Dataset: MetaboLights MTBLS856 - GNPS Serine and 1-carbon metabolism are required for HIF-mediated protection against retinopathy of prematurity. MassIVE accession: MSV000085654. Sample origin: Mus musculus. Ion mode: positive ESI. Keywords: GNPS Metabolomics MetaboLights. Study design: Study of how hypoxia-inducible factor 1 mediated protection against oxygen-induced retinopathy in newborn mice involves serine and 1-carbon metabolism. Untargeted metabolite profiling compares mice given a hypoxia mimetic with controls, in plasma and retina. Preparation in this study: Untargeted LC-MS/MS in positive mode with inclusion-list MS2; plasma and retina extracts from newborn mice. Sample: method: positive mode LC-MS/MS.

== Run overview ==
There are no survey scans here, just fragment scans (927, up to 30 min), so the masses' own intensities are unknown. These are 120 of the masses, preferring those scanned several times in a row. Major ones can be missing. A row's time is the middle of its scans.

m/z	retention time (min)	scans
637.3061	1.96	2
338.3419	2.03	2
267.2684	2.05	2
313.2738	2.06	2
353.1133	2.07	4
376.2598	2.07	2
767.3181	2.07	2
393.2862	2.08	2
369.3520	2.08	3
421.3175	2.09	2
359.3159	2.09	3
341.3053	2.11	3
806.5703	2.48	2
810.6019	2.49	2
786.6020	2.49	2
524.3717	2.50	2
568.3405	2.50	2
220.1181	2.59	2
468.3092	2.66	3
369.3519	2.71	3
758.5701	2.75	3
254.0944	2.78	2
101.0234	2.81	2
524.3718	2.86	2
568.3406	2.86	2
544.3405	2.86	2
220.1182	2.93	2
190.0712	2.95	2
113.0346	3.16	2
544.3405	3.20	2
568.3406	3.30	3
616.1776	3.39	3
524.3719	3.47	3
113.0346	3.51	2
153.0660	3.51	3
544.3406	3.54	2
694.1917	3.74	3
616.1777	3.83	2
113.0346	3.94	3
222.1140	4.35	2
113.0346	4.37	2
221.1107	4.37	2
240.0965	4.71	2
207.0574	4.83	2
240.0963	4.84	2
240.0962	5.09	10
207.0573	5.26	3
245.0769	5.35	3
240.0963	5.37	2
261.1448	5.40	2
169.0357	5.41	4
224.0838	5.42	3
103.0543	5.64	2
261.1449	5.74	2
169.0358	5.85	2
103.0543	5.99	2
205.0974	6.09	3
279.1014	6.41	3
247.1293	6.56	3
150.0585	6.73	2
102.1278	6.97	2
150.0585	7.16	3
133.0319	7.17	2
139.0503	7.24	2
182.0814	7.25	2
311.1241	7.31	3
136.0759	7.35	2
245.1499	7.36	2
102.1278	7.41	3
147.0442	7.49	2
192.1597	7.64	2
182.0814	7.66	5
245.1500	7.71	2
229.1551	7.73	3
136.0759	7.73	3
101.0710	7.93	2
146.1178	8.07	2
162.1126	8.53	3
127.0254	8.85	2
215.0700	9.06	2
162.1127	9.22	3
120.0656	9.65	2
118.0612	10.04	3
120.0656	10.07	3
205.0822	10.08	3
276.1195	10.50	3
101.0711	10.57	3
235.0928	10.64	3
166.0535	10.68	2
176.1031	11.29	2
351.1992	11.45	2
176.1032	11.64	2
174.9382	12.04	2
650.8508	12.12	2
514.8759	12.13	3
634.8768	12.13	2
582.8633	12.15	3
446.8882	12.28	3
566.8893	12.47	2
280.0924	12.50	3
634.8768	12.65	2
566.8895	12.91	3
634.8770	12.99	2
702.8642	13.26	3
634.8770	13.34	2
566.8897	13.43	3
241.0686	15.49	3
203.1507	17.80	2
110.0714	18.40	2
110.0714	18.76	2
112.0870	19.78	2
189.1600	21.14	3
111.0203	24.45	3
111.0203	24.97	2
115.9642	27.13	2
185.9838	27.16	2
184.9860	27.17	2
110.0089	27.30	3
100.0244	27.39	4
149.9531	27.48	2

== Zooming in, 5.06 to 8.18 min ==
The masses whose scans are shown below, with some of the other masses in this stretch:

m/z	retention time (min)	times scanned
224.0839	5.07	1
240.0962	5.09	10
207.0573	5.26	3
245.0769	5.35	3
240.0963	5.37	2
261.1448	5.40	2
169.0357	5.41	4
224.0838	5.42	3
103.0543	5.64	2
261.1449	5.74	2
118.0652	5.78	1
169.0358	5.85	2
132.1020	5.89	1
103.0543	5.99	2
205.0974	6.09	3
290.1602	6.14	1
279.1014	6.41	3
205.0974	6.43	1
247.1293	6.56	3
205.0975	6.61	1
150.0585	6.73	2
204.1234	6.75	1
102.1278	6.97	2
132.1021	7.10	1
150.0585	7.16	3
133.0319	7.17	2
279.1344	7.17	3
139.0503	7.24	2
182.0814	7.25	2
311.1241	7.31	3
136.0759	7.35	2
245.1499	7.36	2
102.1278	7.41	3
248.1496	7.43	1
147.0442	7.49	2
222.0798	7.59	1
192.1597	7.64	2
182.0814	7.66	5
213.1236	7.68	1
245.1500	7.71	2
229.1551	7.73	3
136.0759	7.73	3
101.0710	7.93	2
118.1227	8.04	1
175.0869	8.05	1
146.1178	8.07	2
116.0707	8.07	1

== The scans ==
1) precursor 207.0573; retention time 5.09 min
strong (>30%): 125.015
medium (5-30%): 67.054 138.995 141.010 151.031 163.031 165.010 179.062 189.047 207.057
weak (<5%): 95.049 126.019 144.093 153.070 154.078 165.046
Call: Composition C12H12ClO+; not identified further. Possibly formed in the source.
Peak assignments:
m/z 67.054 C5H7+
m/z 125.015 C7H6Cl+ (loss of C5H6O)
m/z 138.995 C7H4ClO+ (loss of C5H8)
m/z 141.010 C7H6ClO+ (loss of C5H6)
m/z 151.031 C9H8Cl+ (loss of C3H4O)
m/z 163.031 C10H8Cl+ (loss of C2H4O)
m/z 165.010 C9H6ClO+ (loss of C3H6)
m/z 179.062 C11H12Cl+ (loss of CO)
m/z 189.047 C12H10Cl+ (loss of H2O)
m/z 207.057 C12H12ClO+ precursor

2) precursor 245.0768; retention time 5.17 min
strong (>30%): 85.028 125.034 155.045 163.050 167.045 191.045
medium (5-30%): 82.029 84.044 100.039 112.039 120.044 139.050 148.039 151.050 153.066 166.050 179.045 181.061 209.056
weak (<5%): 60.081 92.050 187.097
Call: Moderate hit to Pseudouridine, OCC1OC(c2cnc(O)nc2O)C(O)C1O; C9H12N2O6 as [M+H]+. The formula is firmer than the structure.
Peak assignments:
m/z 82.029 C4H4NO+
m/z 84.044 C4H6NO+
m/z 85.028 C4H5O2+
m/z 92.050 C6H6N+
m/z 100.039 C4H6NO2+
m/z 112.039 C5H6NO2+
m/z 120.044 C7H6NO+
m/z 125.034 C5H5N2O2+
m/z 139.050 C6H7N2O2+
m/z 148.039 C8H6NO2+
m/z 151.050 C7H7N2O2+ (loss of C2H6O4)
m/z 153.066 C7H9N2O2+ (loss of C2H4O4)
m/z 155.045 C6H7N2O3+ (loss of C3H6O3)
m/z 163.050 C8H7N2O2+
m/z 166.050 C8H8NO3+ (loss of CH5NO3)
m/z 167.045 C7H7N2O3+ (loss of C2H6O3)
m/z 179.045 C8H7N2O3+
m/z 181.061 C8H9N2O3+ (loss of CH2O2 + H2O)
m/z 191.045 C9H7N2O3+ (loss of 3 H2O)
m/z 209.056 C9H9N2O4+ (loss of 2 H2O)

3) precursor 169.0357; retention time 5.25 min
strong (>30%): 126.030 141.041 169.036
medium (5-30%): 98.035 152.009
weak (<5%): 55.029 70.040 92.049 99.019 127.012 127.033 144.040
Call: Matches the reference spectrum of Uric acid. Formula C5H4N4O3, ion [M+H]+, structure O=c1[nH]c(=O)c2[nH]c(=O)[nH]c2[nH]1.
Peak assignments:
m/z 55.029 C2H3N2+
m/z 98.035 C3H4N3O+ (loss of C2HNO2)
m/z 99.019 C3H3N2O2+ (loss of C2H2N2O)
m/z 126.030 C4H4N3O2+ (loss of HNCO)
m/z 141.041 C4H5N4O2+ (loss of CO)
m/z 169.036 C5H5N4O3+ precursor

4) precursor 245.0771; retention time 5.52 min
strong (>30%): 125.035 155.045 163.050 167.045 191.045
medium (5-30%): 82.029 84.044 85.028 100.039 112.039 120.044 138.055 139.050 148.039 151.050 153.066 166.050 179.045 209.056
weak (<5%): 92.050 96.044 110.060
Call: C9H12N2O6, seen as [M+H]+. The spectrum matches Pseudouridine, C1(O)C(CO)OC(c2cnc(O)nc2O)C1O (MSI level 2). Compound class: Nucleosides, nucleotides, and analogues / Nucleoside and nucleotide analogues.
Peak assignments:
m/z 82.029 C4H4NO+
m/z 84.044 C4H6NO+
m/z 85.028 C4H5O2+
m/z 92.050 C6H6N+
m/z 96.044 C5H6NO+
m/z 100.039 C4H6NO2+
m/z 110.060 C6H8NO+
m/z 112.039 C5H6NO2+
m/z 120.044 C7H6NO+
m/z 125.035 C5H5N2O2+
m/z 138.055 C7H8NO2+
m/z 139.050 C6H7N2O2+
m/z 148.039 C8H6NO2+
m/z 151.050 C7H7N2O2+ (loss of C2H6O4)
m/z 153.066 C7H9N2O2+ (loss of C2H4O4)
m/z 155.045 C6H7N2O3+ (loss of C3H6O3)
m/z 163.050 C8H7N2O2+
m/z 166.050 C8H8NO3+ (loss of CH5NO3)
m/z 167.045 C7H7N2O3+ (loss of C2H6O3)
m/z 179.045 C8H7N2O3+
m/z 191.045 C9H7N2O3+ (loss of 3 H2O)
m/z 209.056 C9H9N2O4+ (loss of 2 H2O)

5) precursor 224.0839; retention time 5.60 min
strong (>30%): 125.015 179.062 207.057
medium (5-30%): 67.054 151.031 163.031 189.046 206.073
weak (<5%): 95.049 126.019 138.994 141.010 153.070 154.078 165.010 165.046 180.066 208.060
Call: [M+H]+ of Norketamine (C12H14ClNO); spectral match. NC1(c2ccccc2Cl)CCCCC1=O. Compound class: Benzenoids > Benzene and substituted derivatives.
Peak assignments:
m/z 67.054 C5H7+
m/z 95.049 C6H7O+
m/z 125.015 C7H6Cl+ chlorobenzyl
m/z 138.994 C7H4ClO+ (loss of C5H11N)
m/z 141.010 C7H6ClO+ (loss of C5H9N)
m/z 151.031 C9H8Cl+ (loss of C3H7NO)
m/z 163.031 C10H8Cl+ (loss of C2H7NO)
m/z 165.010 C9H6ClO+ (loss of C3H9N)
m/z 165.046 C10H10Cl+ (loss of C2H5NO)
m/z 179.062 C11H12Cl+ (loss of CH3NO)
m/z 189.046 C12H10Cl+ (loss of H2O + NH3)
m/z 206.073 C12H13ClN+ (loss of H2O)
m/z 207.057 C12H12ClO+ (loss of NH3)

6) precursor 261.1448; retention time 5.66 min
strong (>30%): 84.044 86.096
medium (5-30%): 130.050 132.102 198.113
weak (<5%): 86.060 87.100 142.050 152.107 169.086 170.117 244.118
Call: [M+H]+ of gamma-Glutamylleucine (C11H20N2O5); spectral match. CC(C)CC(N=C(O)CCC(N)C(=O)O)C(=O)O No standard was run, so an isomer is possible.
Peak assignments:
m/z 84.044 C4H6NO+
m/z 86.060 C4H8NO+
m/z 86.096 C5H12N+
m/z 130.050 C5H8NO3+
m/z 132.102 C6H14NO2+
m/z 142.050 C6H8NO3+
m/z 152.107 C9H14NO+
m/z 169.086 C9H13O3+ (loss of C2H8N2O2)
m/z 170.117 C9H16NO2+ (loss of C2H5NO3)
m/z 198.113 C10H16NO3+ (loss of CH5NO2)
m/z 244.118 C11H18NO5+ (loss of NH3)

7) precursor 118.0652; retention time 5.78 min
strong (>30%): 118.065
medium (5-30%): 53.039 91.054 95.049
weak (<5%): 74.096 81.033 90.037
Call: Composition C8H8N+; not identified further.
Peak assignments:
m/z 53.039 C4H5+ (loss of C4H3N)
m/z 91.054 C7H7+ (loss of HCN)
m/z 118.065 C8H8N+ precursor

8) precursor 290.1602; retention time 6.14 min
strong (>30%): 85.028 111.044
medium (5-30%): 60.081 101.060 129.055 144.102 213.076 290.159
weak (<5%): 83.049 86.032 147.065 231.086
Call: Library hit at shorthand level: CAR 6:1;O2 | C13H23NO6 | [M+H]+. Class: acylcarnitine.
Peak assignments:
m/z 60.081 C3H10N+
m/z 83.049 C5H7O+
m/z 85.028 C4H5O2+
m/z 101.060 C5H9O2+
m/z 111.044 C6H7O2+
m/z 129.055 C6H9O3+
m/z 144.102 C7H14NO2+
m/z 213.076 C10H13O5+
m/z 231.086 C10H15O6+ (loss of C3H9N)
m/z 290.159 C13H24NO6+ precursor

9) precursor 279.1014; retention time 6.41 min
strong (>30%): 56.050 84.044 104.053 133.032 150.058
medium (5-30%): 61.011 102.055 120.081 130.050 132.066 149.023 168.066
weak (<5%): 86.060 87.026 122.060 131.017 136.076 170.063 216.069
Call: Level 2: gamma-Glutamylmethionine | C10H18N2O5S | [M+H]+ | CSCCC(NC(=O)CCC(N)C(=O)O)C(=O)O.
Peak assignments:
m/z 56.050 C3H6N+
m/z 61.011 C2H5S+
m/z 84.044 C4H6NO+
m/z 87.026 C4H7S+
m/z 102.055 C4H8NO2+ from *CCC(N)C(=O)O
m/z 104.053 C4H10NS+
m/z 122.060 C7H8NO+
m/z 130.050 C5H8NO3+ from *C(=O)CCC(N)C(=O)O
m/z 133.032 C5H9O2S+ from *C(CCSC)C(=O)O
m/z 149.023 C8H5O3+
m/z 150.058 C5H12NO2S+ from *NC(CCSC)C(=O)O
m/z 168.066 C8H10NO3+
m/z 170.063 C8H12NOS+

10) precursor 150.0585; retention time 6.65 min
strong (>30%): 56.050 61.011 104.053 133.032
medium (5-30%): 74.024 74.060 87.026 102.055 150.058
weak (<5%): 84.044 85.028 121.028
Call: Methionine, C5H11NO2S, [M+H]+, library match (level 2). SMILES CSCCC(N)C(=O)O. Compound class: Organic acids and derivatives / Carboxylic acids and derivatives.
Peak assignments:
m/z 56.050 C3H6N+ (loss of C2H6O2S)
m/z 61.011 C2H5S+ (loss of C3H7NO2)
m/z 74.024 C2H4NO2+ (loss of C3H8S)
m/z 74.060 C3H8NO+ (loss of C2H4OS)
m/z 84.044 C4H6NO+
m/z 85.028 C4H5O2+
m/z 87.026 C4H7S+ (loss of CH5NO2)
m/z 102.055 C4H8NO2+ (loss of CH4S)
m/z 104.053 C4H10NS+ (loss of CH2O2)
m/z 133.032 C5H9O2S+ (loss of NH3)
m/z 150.058 C5H12NO2S+ precursor

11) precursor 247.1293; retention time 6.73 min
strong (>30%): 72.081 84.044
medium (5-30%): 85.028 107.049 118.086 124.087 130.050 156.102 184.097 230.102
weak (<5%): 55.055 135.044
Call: Level 3: related to the [M+H]+ ion of gamma-Glutamylleucine, CC(C)CC(N=C(O)CCC(N)C(=O)O)C(=O)O, with -CH2 (-14.0157 Da). So [M+H]+ of C10H18N2O5. Likely change: one CH2 fewer (demethylated form or lower homolog). The formula is firmer than the structure.
Peak assignments:
m/z 72.081 C4H10N+
m/z 84.044 C4H6NO+
m/z 118.086 C5H12NO2+
m/z 130.050 C5H8NO3+
m/z 156.102 C8H14NO2+ (loss of C2H5NO3)
m/z 184.097 C9H14NO3+ (loss of CH5NO2)
m/z 230.102 C10H16NO5+ (loss of NH3)

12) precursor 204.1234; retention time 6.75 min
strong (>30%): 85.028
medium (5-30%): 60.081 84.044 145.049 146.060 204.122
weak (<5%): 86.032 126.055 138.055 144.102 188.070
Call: [M]+ of Acetylcarnitine (C9H18NO4); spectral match. CC(=O)OC(CC(=O)O)C[N+](C)(C)C Shorthand CAR 2:0. (Lipids and lipid-like molecules > Fatty Acyls).
Peak assignments:
m/z 60.081 C3H10N+ protonated trimethylamine
m/z 85.028 C4H5O2+ acylcarnitine marker
m/z 144.102 C7H14NO2+ (loss of C2H4O2)
m/z 145.049 C6H9O4+ from *CC(CC(=O)O)OC(C)=O
m/z 204.122 C9H18NO4+ precursor

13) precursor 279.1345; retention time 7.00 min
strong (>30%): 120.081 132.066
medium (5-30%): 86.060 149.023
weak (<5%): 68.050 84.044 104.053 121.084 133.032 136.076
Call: Likely NC(Cc1ccccc1)C(=O)N1CC(O)CC1C(=O)O or a close isomer (C14H18N2O4, [M+H]+). Likely class: Carboxylic acids and derivatives.
Peak assignments:
m/z 86.060 C4H8NO+
m/z 120.081 C8H10N+
m/z 132.066 C5H10NO3+
m/z 149.023 C8H5O3+

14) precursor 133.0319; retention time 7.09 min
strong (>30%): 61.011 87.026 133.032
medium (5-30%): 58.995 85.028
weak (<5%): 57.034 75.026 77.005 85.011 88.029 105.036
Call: Ion C5H9O2S+, likely [M+H]+ of C5H8O2S; structure open. Likely class: Lactones.
Peak assignments:
m/z 58.995 C2H3S+ (loss of C3H6O2)
m/z 61.011 C2H5S+ (loss of C3H4O2)
m/z 77.005 C2H5OS+ (loss of C3H4O)
m/z 85.011 C4H5S+ (loss of CH4O2)
m/z 85.028 C4H5O2+ (loss of CH4S)
m/z 87.026 C4H7S+ (loss of CH2O2)
m/z 133.032 C5H9O2S+ precursor
Chance of each structure for C5H8O2S [M+H]+:
0.42 3-methylsulfanyloxolan-2-one, CSC1CCOC1=O
0.58 not listed

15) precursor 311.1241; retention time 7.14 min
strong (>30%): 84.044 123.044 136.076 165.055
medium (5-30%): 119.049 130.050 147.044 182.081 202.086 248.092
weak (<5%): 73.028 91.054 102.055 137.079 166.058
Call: C14H18N2O6, seen as [M+H]+. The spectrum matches Glutamyltyrosine, NC(CCC(=O)NC(Cc1ccc(O)cc1)C(=O)O)C(=O)O (MSI level 2). Class: Organic acids and derivatives > Carboxylic acids and derivatives.
Peak assignments:
m/z 84.044 C4H6NO+
m/z 91.054 C7H7+ benzyl/tropylium
m/z 119.049 C8H7O+
m/z 123.044 C7H7O2+
m/z 130.050 C5H8NO3+ from *C(=O)CCC(N)C(=O)O
m/z 136.076 C8H10NO+ tyrosine immonium
m/z 147.044 C9H7O2+
m/z 165.055 C9H9O3+ from *C(Cc1ccc(O)cc1)C(=O)O
m/z 182.081 C9H12NO3+ from *NC(Cc1ccc(O)cc1)C(=O)O
m/z 202.086 C12H12NO2+
m/z 248.092 C13H14NO4+ (loss of CH5NO2)

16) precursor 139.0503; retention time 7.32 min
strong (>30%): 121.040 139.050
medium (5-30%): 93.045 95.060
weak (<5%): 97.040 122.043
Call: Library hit: Urocanic acid; C6H6N2O2; [M+H]+; O=C(O)C=Cc1c[nH]cn1. Class: Organoheterocyclic compounds / Azoles.
Peak assignments:
m/z 93.045 C5H5N2+ (loss of CH2O2)
m/z 95.060 C5H7N2+ (loss of CO2)
m/z 97.040 C4H5N2O+ (loss of C2H2O)
m/z 121.040 C6H5N2O+ (loss of H2O)
m/z 139.050 C6H7N2O2+ precursor

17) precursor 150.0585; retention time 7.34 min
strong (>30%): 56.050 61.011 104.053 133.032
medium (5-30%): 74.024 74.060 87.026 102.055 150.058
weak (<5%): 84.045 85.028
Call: [M+H]+, C5H11NO2S, CSCCC(N)C(=O)O, Methionine [level 2]. Belongs to Organic acids and derivatives > Carboxylic acids and derivatives.
Peak assignments:
m/z 56.050 C3H6N+ (loss of C2H6O2S)
m/z 61.011 C2H5S+ (loss of C3H7NO2)
m/z 74.024 C2H4NO2+ (loss of C3H8S)
m/z 74.060 C3H8NO+ (loss of C2H4OS)
m/z 84.045 C4H6NO+
m/z 85.028 C4H5O2+
m/z 87.026 C4H7S+ (loss of CH5NO2)
m/z 102.055 C4H8NO2+ (loss of CH4S)
m/z 104.053 C4H10NS+ (loss of CH2O2)
m/z 133.032 C5H9O2S+ (loss of NH3)
m/z 150.058 C5H12NO2S+ precursor

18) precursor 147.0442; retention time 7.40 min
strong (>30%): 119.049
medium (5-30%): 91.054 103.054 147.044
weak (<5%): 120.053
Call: Composition C9H7O2+; not identified further.
Peak assignments:
m/z 91.054 C7H7+ (loss of C2O2)
m/z 103.054 C8H7+ (loss of CO2)
m/z 119.049 C8H7O+ (loss of CO)
m/z 147.044 C9H7O2+ precursor

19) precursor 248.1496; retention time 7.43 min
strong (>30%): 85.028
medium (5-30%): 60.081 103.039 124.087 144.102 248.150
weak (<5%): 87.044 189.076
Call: Lipid CAR 4:0;O (C11H21NO5, [M+H]+), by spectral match. Class: acylcarnitine.
Peak assignments:
m/z 60.081 C3H10N+
m/z 85.028 C4H5O2+
m/z 103.039 C4H7O3+
m/z 144.102 C7H14NO2+
m/z 189.076 C8H13O5+ (loss of C3H9N)
m/z 248.150 C11H22NO5+ precursor

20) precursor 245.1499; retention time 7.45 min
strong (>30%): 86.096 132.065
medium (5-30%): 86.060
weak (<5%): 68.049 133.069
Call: Likely CC(C)CC(N)C(=O)N1CC(O)CC1C(=O)O or a close isomer (C11H20N2O4, [M+H]+). Likely class: Carboxylic acids and derivatives.
Peak assignments:
m/z 86.060 C4H8NO+
m/z 86.096 C5H12N+
m/z 132.065 C5H10NO3+

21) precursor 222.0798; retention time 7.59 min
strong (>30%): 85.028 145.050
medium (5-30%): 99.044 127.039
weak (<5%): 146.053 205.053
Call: Ion C8H16NO4S+; neutral C8H15NO4S, RDBE 2; structure open.
Peak assignments:
m/z 85.028 C4H5O2+
m/z 99.044 C5H7O2+
m/z 127.039 C6H7O3+
m/z 145.050 C6H9O4+ (loss of C2H7NS)

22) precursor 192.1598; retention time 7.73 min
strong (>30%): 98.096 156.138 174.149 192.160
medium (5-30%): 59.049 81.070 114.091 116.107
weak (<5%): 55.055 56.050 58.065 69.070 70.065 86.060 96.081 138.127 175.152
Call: Triisopropanolamine, C9H21NO3, [M+H]+, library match (level 2). SMILES OC(C)CN(CC(C)O)CC(C)O.
Peak assignments:
m/z 59.049 C3H7O+
m/z 81.070 C6H9+
m/z 96.081 C6H10N+
m/z 98.096 C6H12N+
m/z 114.091 C6H12NO+
m/z 116.107 C6H14NO+ (loss of C3H8O2)
m/z 138.127 C9H16N+ (loss of 3 H2O)
m/z 156.138 C9H18NO+ (loss of 2 H2O)
m/z 174.149 C9H20NO2+ (loss of H2O)
m/z 192.160 C9H22NO3+ precursor

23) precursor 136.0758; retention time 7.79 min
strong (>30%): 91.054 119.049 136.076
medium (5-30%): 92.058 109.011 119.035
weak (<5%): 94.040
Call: Composition C8H10NO+; not identified further. Possibly formed in the source.
Peak assignments:
m/z 91.054 C7H7+ (loss of CH3NO)
m/z 119.049 C8H7O+ (loss of NH3)
m/z 136.076 C8H10NO+ precursor

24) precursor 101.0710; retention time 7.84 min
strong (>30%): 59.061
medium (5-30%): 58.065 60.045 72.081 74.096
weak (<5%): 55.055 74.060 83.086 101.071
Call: Ion C4H9N2O+, likely [M+H]+ of C4H8N2O; structure open. Likely class: Carboxylic acids and derivatives.
Peak assignments:
m/z 58.065 C3H8N+ (loss of HNCO)
m/z 59.061 C2H7N2+ (loss of C2H2O)
m/z 60.045 C2H6NO+ (loss of C2H3N)
m/z 101.071 C4H9N2O+ precursor
Chance of each structure for C4H8N2O [M+H]+:
0.20 CC(=O)N(C)C=N (in silico)
0.80 not listed

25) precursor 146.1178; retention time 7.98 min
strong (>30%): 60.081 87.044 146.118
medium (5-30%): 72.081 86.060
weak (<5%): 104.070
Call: Composition C7H16NO2+; not identified further.
Peak assignments:
m/z 60.081 C3H10N+ (loss of C4H6O2)
m/z 72.081 C4H10N+ (loss of C3H6O2)
m/z 86.060 C4H8NO+ (loss of C3H8O)
m/z 87.044 C4H7O2+ (loss of C3H9N)
m/z 104.070 C4H10NO2+ (loss of C3H6)
m/z 146.118 C7H16NO2+ precursor

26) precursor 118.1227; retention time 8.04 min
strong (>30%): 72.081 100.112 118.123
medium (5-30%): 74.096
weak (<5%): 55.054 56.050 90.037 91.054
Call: Likely N,N-Diethylethanolamine, CCN(CC)CCO (C6H15NO, [M+H]+). Likely class: Organonitrogen compounds.
Peak assignments:
m/z 72.081 C4H10N+ (loss of C2H6O)
m/z 74.096 C4H12N+ (loss of C2H4O)
m/z 100.112 C6H14N+ (loss of H2O)
m/z 118.123 C6H16NO+ precursor
Chance of each structure for C6H15NO [M+H]+:
0.88 N,N-Diethylethanolamine, CCN(CC)CCO
0.12 not listed

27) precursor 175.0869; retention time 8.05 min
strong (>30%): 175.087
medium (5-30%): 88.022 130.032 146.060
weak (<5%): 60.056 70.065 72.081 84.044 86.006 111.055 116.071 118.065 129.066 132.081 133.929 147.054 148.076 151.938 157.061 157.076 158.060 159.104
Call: Tentative composition C10H11N2O+.

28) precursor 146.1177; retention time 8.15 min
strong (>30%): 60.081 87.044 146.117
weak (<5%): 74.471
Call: Composition C7H16NO2+; not identified further.
Peak assignments:
m/z 60.081 C3H10N+ (loss of C4H6O2)
m/z 87.044 C4H7O2+ (loss of C3H9N)
m/z 146.117 C7H16NO2+ precursor
Chance of each structure for C7H16NO2 [M]+:
0.21 Deoxycarnitine, C[N+](C)(C)CCCC(=O)O
0.21 Acetylcholine, CC(=O)OCC[N+](C)(C)C
0.58 not listed

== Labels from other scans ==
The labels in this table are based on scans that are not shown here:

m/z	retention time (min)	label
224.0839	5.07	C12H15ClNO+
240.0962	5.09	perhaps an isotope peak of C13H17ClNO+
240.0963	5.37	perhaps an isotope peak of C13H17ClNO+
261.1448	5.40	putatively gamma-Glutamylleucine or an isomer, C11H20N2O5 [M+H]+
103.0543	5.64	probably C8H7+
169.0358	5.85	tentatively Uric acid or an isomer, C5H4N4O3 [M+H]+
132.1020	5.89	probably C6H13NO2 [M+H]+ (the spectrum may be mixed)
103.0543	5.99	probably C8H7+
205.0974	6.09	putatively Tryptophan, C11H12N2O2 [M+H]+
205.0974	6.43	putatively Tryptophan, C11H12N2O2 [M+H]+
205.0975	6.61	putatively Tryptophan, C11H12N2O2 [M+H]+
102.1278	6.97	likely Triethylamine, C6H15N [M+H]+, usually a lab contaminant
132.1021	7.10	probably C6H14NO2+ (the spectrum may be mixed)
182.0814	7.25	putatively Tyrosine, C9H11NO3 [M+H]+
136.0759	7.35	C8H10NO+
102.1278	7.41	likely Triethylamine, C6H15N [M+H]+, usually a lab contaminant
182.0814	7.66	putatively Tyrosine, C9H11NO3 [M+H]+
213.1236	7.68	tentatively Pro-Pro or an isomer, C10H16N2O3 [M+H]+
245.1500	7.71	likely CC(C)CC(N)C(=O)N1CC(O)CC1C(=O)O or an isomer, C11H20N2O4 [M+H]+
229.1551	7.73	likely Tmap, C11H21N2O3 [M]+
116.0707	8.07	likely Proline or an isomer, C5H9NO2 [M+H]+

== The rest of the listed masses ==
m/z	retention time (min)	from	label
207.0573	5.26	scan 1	C12H12ClO+
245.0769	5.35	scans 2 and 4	putatively Pseudouridine, C9H12N2O6 [M+H]+
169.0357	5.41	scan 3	putatively Uric acid, C5H4N4O3 [M+H]+
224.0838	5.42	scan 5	putatively Norketamine, C12H14ClNO [M+H]+
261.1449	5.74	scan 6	putatively gamma-Glutamylleucine or an isomer, C11H20N2O5 [M+H]+
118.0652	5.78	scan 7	C8H8N+
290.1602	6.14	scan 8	putatively CAR 6:1;O2, C13H23NO6 [M+H]+
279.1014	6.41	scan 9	putatively gamma-Glutamylmethionine, C10H18N2O5S [M+H]+
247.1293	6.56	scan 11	probably C10H18N2O5 [M+H]+
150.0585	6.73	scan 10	putatively Methionine, C5H11NO2S [M+H]+
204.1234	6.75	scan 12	putatively Acetylcarnitine, C9H18NO4 [M]+
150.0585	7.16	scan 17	putatively Methionine, C5H11NO2S [M+H]+
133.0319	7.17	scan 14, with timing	probably [M+H-NH3]+ of the molecule that gives 150.0585 (putatively Methionine)
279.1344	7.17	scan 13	likely NC(Cc1ccccc1)C(=O)N1CC(O)CC1C(=O)O or an isomer, C14H18N2O4 [M+H]+
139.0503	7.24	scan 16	putatively Urocanic acid, C6H6N2O2 [M+H]+
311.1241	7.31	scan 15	putatively Glutamyltyrosine, C14H18N2O6 [M+H]+
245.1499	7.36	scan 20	likely CC(C)CC(N)C(=O)N1CC(O)CC1C(=O)O or an isomer, C11H20N2O4 [M+H]+
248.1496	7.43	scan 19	putatively CAR 4:0;O, C11H21NO5 [M+H]+
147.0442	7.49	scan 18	C9H7O2+
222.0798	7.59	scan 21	C8H16NO4S+
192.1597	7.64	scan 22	putatively Triisopropanolamine, C9H21NO3 [M+H]+, usually a lab contaminant
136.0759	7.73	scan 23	C8H10NO+
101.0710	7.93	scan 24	probably C4H8N2O [M+H]+
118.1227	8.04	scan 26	likely N,N-Diethylethanolamine, C6H15NO [M+H]+, usually a lab contaminant
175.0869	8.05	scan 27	tentatively C10H11N2O+
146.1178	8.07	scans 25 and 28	C7H16NO2+

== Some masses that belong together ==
- At 7.16 min, 2 masses probably come from one molecule, putatively Methionine (C5H11NO2S): 150.0585 [M+H]+ and 133.0319 [M+H-NH3]+.